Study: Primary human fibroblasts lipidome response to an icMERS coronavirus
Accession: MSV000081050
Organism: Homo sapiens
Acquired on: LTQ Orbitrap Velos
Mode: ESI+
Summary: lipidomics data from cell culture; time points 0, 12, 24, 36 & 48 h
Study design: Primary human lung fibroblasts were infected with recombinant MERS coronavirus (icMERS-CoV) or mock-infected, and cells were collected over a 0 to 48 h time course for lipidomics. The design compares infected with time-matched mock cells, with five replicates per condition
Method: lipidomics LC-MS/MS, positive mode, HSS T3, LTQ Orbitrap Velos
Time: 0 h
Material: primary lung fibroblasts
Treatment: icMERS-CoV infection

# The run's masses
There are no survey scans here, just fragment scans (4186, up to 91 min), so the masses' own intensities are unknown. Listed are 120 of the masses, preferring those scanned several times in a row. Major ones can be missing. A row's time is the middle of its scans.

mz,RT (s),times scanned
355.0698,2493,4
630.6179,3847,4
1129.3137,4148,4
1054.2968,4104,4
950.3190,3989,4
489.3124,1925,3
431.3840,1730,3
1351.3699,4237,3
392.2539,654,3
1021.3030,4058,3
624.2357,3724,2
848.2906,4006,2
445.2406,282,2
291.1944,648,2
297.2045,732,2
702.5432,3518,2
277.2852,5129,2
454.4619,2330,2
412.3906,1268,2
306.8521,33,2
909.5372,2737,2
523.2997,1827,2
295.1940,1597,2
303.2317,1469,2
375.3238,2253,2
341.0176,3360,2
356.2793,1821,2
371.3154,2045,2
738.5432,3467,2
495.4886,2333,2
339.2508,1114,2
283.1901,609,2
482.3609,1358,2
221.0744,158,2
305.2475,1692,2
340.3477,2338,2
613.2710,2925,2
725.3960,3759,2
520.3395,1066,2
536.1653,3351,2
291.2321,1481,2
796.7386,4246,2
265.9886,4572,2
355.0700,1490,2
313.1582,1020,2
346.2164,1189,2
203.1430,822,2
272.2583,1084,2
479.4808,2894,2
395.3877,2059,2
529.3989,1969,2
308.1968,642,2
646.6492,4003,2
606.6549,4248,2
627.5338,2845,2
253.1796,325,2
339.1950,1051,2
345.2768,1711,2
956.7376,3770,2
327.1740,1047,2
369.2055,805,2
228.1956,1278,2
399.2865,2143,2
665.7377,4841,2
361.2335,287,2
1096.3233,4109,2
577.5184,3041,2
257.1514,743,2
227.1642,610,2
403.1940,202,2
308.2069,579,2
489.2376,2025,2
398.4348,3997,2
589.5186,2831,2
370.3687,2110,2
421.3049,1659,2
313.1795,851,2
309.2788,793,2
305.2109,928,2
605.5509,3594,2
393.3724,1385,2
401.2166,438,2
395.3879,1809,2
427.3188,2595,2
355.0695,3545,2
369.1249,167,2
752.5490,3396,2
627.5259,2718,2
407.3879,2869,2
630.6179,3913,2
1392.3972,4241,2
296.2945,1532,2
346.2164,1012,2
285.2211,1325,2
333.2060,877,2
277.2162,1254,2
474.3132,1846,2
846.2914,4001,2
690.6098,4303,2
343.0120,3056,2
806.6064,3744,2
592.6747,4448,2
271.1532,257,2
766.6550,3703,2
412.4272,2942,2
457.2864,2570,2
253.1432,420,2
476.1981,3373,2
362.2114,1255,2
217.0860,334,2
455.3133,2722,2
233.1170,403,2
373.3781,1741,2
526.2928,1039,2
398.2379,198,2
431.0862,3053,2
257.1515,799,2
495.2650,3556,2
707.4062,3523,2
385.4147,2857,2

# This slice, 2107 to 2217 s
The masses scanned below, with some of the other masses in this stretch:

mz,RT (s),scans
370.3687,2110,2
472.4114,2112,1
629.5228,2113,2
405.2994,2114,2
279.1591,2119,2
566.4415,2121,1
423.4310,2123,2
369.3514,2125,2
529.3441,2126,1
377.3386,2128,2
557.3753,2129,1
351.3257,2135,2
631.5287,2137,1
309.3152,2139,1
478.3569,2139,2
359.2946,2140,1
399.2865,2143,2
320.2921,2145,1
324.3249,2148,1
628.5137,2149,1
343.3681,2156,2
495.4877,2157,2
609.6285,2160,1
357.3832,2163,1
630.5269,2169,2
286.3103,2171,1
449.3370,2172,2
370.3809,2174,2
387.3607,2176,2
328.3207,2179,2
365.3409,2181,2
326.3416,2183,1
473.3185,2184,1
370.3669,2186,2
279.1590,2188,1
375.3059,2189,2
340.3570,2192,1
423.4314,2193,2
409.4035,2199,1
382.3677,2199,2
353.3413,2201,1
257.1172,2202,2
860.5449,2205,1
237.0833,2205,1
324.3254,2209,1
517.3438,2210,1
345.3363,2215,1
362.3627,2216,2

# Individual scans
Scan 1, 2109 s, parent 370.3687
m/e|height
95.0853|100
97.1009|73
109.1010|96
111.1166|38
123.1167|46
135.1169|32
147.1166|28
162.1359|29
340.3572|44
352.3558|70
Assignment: Ion C23H48NO2+, likely [M+H]+ of C23H47NO2; structure open. A better scan would help confirm this.
Peak formulas, by exact mass: 352.3558 C23H46NO+; 340.3572 C22H46NO+; 147.1166 C11H15+; 135.1169 C10H15+; 123.1167 C9H15+; 111.1166 C8H15+; 109.1010 C8H13+; 97.1009 C7H13+; 95.0853 C7H11+

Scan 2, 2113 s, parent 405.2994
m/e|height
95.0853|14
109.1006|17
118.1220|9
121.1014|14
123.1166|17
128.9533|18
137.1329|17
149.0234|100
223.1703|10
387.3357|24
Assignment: Best ion formula, uncertain: C25H41O4+.
Peak formulas, by exact mass: 149.0234 C8H5O3+; 137.1329 C10H17+; 123.1166 C9H15+; 121.1014 C9H13+; 109.1006 C8H13+; 95.0853 C7H11+

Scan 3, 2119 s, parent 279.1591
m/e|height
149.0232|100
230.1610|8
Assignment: Ion C16H23O4+, likely [M+H]+ of C16H22O4; structure open. Class: Benzene and substituted derivatives. A better scan would help confirm this.
Chance of each structure for C16H22O4 [M+H]+: Dibutyl phthalate, CCCCOC(=O)c1ccccc1C(=O)OCCCC, p=27%; Diisobutyl phthalate, CC(C)COC(=O)c1ccccc1C(=O)OCC(C)C, p=6%; Octyl hydrogen phthalate, CCCCCCCCOC(=O)c1ccccc1C(=O)O, p=5%; other, p=62%
Peak formulas, by exact mass: 149.0232 C8H5O3+

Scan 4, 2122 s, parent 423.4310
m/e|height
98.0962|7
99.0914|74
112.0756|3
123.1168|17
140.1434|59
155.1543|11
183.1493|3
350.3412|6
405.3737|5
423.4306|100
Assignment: [M+H]+ of C27H54N2O; a weak lead is N-(2,2,6,6-tetramethylpiperidin-4-yl)octadecanamide, CCCCCCCCCCCCCCCCCC(=O)NC1CC(C)(C)NC(C)(C)C1 or something close to it.
Peak formulas, by exact mass: 423.4306 C27H55N2O+ (precursor); 350.3412 C23H44NO+; 183.1493 C10H19N2O+; 155.1543 C9H19N2+; 140.1434 C9H18N+; 123.1168 C9H15+; 112.0756 C6H10NO+; 99.0914 C5H11N2+; 98.0962 C6H12N+

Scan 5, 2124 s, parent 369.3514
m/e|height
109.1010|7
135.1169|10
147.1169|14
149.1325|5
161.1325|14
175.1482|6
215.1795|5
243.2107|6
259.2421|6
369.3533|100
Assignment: Composition C27H45+; not identified further.
Peak formulas, by exact mass: 369.3533 C27H45+ (precursor); 259.2421 C19H31+; 243.2107 C18H27+; 215.1795 C16H23+; 175.1482 C13H19+; 161.1325 C12H17+; 149.1325 C11H17+; 147.1169 C11H15+; 135.1169 C10H15+; 109.1010 C8H13+

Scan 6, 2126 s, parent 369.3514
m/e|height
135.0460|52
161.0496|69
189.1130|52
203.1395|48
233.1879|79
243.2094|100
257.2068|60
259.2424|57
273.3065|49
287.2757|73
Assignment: Best ion formula, uncertain: C27H45+. Much of the strong signal is not assigned to this ion.

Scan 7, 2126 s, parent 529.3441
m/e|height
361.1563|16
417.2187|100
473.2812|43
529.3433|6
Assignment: Best ion formula, uncertain: C32H50O4P+.
Peak formulas, by exact mass: 529.3433 C32H50O4P+ (precursor); 473.2812 C28H42O4P+; 417.2187 C24H34O4P+; 361.1563 C20H26O4P+

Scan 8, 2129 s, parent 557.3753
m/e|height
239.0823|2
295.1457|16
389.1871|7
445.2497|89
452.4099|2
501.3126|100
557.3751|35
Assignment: Mass differences fit C4H8 to 501.3126. Candidate ion formulas, none certain: C34H54O4P+, score 0.69. The first would be C34H53O4P as [M+H]+. Under C34H54O4P+: assigned ions: 501.3126 C30H46O4P+, 445.2497 C26H38O4P+, 389.1871 C22H30O4P+, 295.1457 C16H24O3P+. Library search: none.

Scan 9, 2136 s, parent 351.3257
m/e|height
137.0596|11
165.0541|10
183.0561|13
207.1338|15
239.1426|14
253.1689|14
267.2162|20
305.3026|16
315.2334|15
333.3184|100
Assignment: Composition C23H43O2+; not identified further. A better scan would help confirm this. Much of the strong signal is not assigned to this ion.

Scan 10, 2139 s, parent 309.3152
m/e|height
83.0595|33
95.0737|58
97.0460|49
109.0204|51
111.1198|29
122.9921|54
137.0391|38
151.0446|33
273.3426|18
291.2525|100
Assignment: Composition C21H41O+; not identified further. A better scan would help confirm this. Much of the strong signal is not assigned to this ion.

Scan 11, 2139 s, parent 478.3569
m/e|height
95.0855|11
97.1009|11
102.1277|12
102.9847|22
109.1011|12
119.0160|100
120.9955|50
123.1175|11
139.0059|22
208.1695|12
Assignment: Low-mass fragments fit 109.1011 C8H13+, 102.1277 C6H16N+, 97.1009 C7H13+, 95.0855 C7H11+. No formula scored well. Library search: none.

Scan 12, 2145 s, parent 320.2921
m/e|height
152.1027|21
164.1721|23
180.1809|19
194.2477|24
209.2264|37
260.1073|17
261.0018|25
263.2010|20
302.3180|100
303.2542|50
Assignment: Best ion formula, uncertain: C19H39NNaO+. Another ion of the same compound would help confirm this. Much of the strong signal is not assigned to this ion.

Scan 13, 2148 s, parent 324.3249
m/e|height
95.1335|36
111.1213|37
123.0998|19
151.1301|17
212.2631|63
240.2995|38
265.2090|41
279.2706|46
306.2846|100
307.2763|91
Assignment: Best ion formula, uncertain: C21H42NO+. A better scan would help confirm this. Much of the strong signal is not assigned to this ion.

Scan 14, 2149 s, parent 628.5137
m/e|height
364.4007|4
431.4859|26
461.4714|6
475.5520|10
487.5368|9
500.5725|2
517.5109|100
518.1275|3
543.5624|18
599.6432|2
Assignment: Likely inorganic or metal-containing ion.

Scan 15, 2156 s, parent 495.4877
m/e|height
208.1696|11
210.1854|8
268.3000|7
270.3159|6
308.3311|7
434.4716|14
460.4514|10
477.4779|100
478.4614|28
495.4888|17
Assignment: Ion C31H63N2O2+, likely [M+H]+ of C31H62N2O2; structure open.
Peak formulas, by exact mass: 495.4888 C31H63N2O2+ (precursor); 478.4614 C31H60NO2+; 477.4779 C31H61N2O+; 460.4514 C31H58NO+; 434.4716 C30H60N+; 308.3311 C21H42N+; 270.3159 C18H40N+; 268.3000 C18H38N+; 210.1854 C13H24NO+; 208.1696 C13H22NO+

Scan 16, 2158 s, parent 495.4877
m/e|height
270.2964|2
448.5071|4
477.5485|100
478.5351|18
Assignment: Composition C31H63N2O2+; not identified further. A better scan would help confirm this. Much of the strong signal is not assigned to this ion.

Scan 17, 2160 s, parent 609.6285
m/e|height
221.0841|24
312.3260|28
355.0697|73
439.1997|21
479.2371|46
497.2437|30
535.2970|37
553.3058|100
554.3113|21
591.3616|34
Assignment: Likely siloxane background ion. A better scan would help confirm this.

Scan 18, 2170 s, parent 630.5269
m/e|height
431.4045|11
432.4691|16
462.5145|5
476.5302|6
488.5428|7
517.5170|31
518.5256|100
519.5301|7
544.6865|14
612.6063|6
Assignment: Likely inorganic or metal-containing ion.

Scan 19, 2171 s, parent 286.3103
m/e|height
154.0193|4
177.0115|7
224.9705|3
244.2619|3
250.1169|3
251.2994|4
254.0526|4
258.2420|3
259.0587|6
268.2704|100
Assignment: Best ion formula, uncertain: C18H40NO+.

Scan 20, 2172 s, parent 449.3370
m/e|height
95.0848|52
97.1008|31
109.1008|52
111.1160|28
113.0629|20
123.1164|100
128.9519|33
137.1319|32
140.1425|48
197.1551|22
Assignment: Low-mass fragments fit 137.1319 C10H17+, 123.1164 C9H15+, 109.1008 C8H13+, 97.1008 C7H13+. No formula scored well. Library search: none.

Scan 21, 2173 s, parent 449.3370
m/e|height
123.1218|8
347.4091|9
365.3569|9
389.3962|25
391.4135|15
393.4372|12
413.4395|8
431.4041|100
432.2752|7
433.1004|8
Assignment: No formula scored well. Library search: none.

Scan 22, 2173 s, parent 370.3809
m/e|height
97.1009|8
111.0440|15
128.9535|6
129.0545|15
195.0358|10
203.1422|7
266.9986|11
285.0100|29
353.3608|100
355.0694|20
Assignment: Low-mass fragments fit 129.0545 C6H9O3+, 111.0440 C6H7O2+, 97.1009 C7H13+. No formula scored well. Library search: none.

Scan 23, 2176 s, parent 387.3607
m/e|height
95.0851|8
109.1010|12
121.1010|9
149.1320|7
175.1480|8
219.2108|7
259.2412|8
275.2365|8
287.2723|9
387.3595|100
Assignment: Candidate ion formulas, none certain: C27H47O+, score 0.86. Under C27H47O+: fragments: 287.2723 C21H35+, 275.2365 C19H31O+, 259.2412 C19H31+, 219.2108 C16H27+, 175.1480 C13H19+, 149.1320 C11H17+, 121.1010 C9H13+, 109.1010 C8H13+, 95.0851 C7H11+. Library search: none.

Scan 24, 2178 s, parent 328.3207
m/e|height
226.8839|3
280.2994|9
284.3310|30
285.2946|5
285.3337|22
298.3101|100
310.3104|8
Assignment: Ion C20H42NO2+, likely [M+H]+ of C20H41NO2; structure open.
Chance of each structure for C20H41NO2 [M+H]+: NAE 18:0, CCCCCCCCCCCCCCCCCC(=O)NCCO, p=46%; N,N-Dimethylsphingosine, CCCCCCCCCCCCCC=CC(O)C(CO)N(C)C, p=3%; other, p=51%
Peak formulas, by exact mass: 310.3104 C20H40NO+; 298.3101 C19H40NO+; 284.3310 C19H42N+; 280.2994 C19H38N+

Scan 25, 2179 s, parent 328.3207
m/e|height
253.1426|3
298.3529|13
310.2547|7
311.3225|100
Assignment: Best ion formula, uncertain: C20H42NO2+. Much of the strong signal is not assigned to this ion.

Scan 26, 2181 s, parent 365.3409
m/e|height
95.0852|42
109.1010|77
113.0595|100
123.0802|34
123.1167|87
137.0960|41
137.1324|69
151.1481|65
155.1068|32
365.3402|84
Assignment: Composition C24H45O2+; not identified further.
Peak formulas, by exact mass: 365.3402 C24H45O2+ (precursor); 155.1068 C9H15O2+; 151.1481 C11H19+; 137.1324 C10H17+; 137.0960 C9H13O+; 123.1167 C9H15+; 123.0802 C8H11O+; 113.0595 C6H9O2+; 109.1010 C8H13+; 95.0852 C7H11+

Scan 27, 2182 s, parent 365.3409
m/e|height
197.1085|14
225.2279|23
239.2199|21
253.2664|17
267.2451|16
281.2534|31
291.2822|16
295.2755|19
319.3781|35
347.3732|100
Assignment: Composition C24H45O2+; not identified further. A better scan would help confirm this. Much of the strong signal is not assigned to this ion.

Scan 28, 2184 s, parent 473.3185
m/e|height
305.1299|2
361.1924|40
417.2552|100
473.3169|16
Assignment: Ion C29H46O3P+, likely [M+H]+ of C29H45O3P; structure open.
Peak formulas, by exact mass: 473.3169 C29H46O3P+ (precursor); 417.2552 C25H38O3P+; 361.1924 C21H30O3P+

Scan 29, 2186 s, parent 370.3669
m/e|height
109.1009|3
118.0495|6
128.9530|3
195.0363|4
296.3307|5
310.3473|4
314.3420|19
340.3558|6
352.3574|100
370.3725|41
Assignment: Ion C23H48NO2+, likely [M+H]+ of C23H47NO2; structure open.
Peak formulas, by exact mass: 352.3574 C23H46NO+; 314.3420 C20H44NO+; 296.3307 C20H42N+

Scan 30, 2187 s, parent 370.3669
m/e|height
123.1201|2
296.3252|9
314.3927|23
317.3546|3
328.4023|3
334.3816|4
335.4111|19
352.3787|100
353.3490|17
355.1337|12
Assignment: Composition C23H48NO2+; not identified further. A better scan would help confirm this. Much of the strong signal is not assigned to this ion.

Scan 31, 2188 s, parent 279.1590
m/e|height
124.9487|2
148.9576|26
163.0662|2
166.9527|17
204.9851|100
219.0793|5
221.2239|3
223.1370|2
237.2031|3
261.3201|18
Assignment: Composition C16H23O4+; not identified further. A better scan would help confirm this. Much of the strong signal is not assigned to this ion.

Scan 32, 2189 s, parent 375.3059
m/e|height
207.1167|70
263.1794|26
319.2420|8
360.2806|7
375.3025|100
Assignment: Best ion formula, uncertain: C28H39+.
Peak formulas, by exact mass: 375.3025 C28H39+ (precursor); 319.2420 C24H31+; 263.1794 C20H23+; 207.1167 C16H15+

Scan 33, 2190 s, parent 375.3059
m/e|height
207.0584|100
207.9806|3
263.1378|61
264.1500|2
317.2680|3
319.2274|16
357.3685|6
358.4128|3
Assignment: Best ion formula, uncertain: C28H39+. A better scan would help confirm this. Much of the strong signal is not assigned to this ion.

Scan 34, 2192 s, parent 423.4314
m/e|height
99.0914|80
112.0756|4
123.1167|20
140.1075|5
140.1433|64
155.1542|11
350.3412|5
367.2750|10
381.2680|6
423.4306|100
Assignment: [M+H]+ of C27H54N2O; a weak lead is N-(2,2,6,6-tetramethylpiperidin-4-yl)octadecanamide, CCCCCCCCCCCCCCCCCC(=O)NC1CC(C)(C)NC(C)(C)C1 or something close to it.
Peak formulas, by exact mass: 423.4306 C27H55N2O+ (precursor); 350.3412 C23H44NO+; 155.1542 C9H19N2+; 140.1433 C9H18N+; 140.1075 C8H14NO+; 123.1167 C9H15+; 112.0756 C6H10NO+; 99.0914 C5H11N2+

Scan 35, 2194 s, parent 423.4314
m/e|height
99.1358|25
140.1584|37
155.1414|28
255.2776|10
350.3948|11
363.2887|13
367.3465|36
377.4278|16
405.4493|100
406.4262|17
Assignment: Best ion formula, uncertain: C27H55N2O+. A better scan would help confirm this. Much of the strong signal is not assigned to this ion.

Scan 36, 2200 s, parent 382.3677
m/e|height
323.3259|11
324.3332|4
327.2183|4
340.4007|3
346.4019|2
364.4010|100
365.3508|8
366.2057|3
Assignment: Best ion formula, uncertain: C24H48NO2+. Much of the strong signal is not assigned to this ion.

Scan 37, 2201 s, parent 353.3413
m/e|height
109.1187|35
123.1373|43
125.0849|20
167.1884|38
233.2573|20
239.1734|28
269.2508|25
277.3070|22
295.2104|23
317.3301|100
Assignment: Best ion formula, uncertain: C23H45O2+. A better scan would help confirm this.

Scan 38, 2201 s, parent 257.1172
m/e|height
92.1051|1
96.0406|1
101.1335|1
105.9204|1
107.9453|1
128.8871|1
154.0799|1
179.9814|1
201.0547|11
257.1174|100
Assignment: Best ion formula, uncertain: C16H17O3+.
Chance of each structure for C16H16O3 [M+H]+: CC(C)=CCc1c2c3c(cccc3oc1=O)C(C)O2, p=19%; other, p=81%
Peak formulas, by exact mass: 257.1174 C16H17O3+ (precursor); 201.0547 C12H9O3+

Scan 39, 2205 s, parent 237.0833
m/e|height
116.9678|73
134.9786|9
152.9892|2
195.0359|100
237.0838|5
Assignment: Likely inorganic or metal-containing ion.

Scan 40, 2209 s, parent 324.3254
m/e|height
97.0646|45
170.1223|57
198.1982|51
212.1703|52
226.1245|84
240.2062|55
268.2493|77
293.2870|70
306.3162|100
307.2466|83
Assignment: Best ion formula, uncertain: C21H42NO+.

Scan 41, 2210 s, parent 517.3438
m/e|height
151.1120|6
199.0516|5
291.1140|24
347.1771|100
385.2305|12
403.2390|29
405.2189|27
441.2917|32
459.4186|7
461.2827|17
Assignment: Best ion formula, uncertain: C31H50O4P+.
Peak formulas, by exact mass: 461.2827 C27H42O4P+; 405.2189 C23H34O4P+; 403.2390 C24H36O3P+; 347.1771 C20H28O3P+; 291.1140 C16H20O3P+; 199.0516 C9H12O3P+; 151.1120 C10H15O+

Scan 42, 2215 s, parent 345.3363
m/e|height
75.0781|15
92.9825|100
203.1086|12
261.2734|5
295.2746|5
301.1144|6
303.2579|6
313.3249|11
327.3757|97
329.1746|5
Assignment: Best ion formula, uncertain: C21H45O3+. Much of the strong signal is not assigned to this ion.

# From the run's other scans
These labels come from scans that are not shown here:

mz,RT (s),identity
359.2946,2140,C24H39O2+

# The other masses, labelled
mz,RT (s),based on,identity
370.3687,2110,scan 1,probably C23H47NO2 [M+H]+
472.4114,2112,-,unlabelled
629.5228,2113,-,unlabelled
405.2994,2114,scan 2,tentatively C25H41O4+
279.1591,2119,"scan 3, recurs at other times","probably C16H22O4 [M+H]+ (perhaps background, or a peak's tail)"
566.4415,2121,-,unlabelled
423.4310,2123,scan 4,"tentatively N-(2,2,6,6-tetramethylpiperidin-4-yl)octadecanamide or an isomer, C27H54N2O [M+H]+, usually a lab contaminant"
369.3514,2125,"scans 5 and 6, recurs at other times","C27H45+ (perhaps background, or a peak's tail)"
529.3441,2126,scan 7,tentatively C32H50O4P+
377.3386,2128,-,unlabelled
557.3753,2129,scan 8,unlabelled
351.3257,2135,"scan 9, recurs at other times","probably C23H43O2+ (the spectrum may be mixed) (perhaps background, or a peak's tail)"
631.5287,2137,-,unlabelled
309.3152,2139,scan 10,probably C21H41O+ (the spectrum may be mixed)
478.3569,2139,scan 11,unlabelled
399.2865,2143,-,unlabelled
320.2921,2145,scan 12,tentatively C19H39NNaO+ (the spectrum may be mixed)
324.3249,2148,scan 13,tentatively C21H42NO+ (the spectrum may be mixed)
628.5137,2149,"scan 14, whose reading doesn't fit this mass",unlabelled
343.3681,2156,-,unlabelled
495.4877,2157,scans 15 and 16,probably C31H62N2O2 [M+H]+
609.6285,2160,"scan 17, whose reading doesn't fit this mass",unlabelled
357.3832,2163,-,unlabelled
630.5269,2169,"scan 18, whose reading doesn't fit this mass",unlabelled
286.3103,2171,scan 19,tentatively C18H40NO+
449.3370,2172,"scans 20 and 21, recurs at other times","unlabelled (perhaps background, or a peak's tail)"
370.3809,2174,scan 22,unlabelled
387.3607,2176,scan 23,unlabelled
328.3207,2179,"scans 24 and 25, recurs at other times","probably C20H41NO2 [M+H]+ (perhaps background, or a peak's tail)"
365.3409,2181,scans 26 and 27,C24H45O2+
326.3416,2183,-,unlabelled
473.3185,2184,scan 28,probably C29H45O3P [M+H]+
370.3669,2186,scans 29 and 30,probably C23H47NO2 [M+H]+
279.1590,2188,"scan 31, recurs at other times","probably C16H23O4+ (the spectrum may be mixed) (perhaps background, or a peak's tail)"
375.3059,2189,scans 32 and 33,tentatively C28H39+
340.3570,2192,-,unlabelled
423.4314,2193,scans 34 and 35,"tentatively N-(2,2,6,6-tetramethylpiperidin-4-yl)octadecanamide or an isomer, C27H54N2O [M+H]+, usually a lab contaminant"
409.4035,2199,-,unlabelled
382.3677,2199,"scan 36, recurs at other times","tentatively C24H48NO2+ (the spectrum may be mixed) (perhaps background, or a peak's tail)"
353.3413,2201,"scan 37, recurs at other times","tentatively C23H45O2+ (perhaps background, or a peak's tail)"
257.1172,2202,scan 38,tentatively C16H17O3+
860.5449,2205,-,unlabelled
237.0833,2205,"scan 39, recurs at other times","probably an inorganic or metal-containing ion (perhaps background, or a peak's tail)"
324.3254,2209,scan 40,tentatively C21H42NO+
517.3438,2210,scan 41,tentatively C31H50O4P+
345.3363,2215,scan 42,tentatively C21H45O3+ (the spectrum may be mixed)
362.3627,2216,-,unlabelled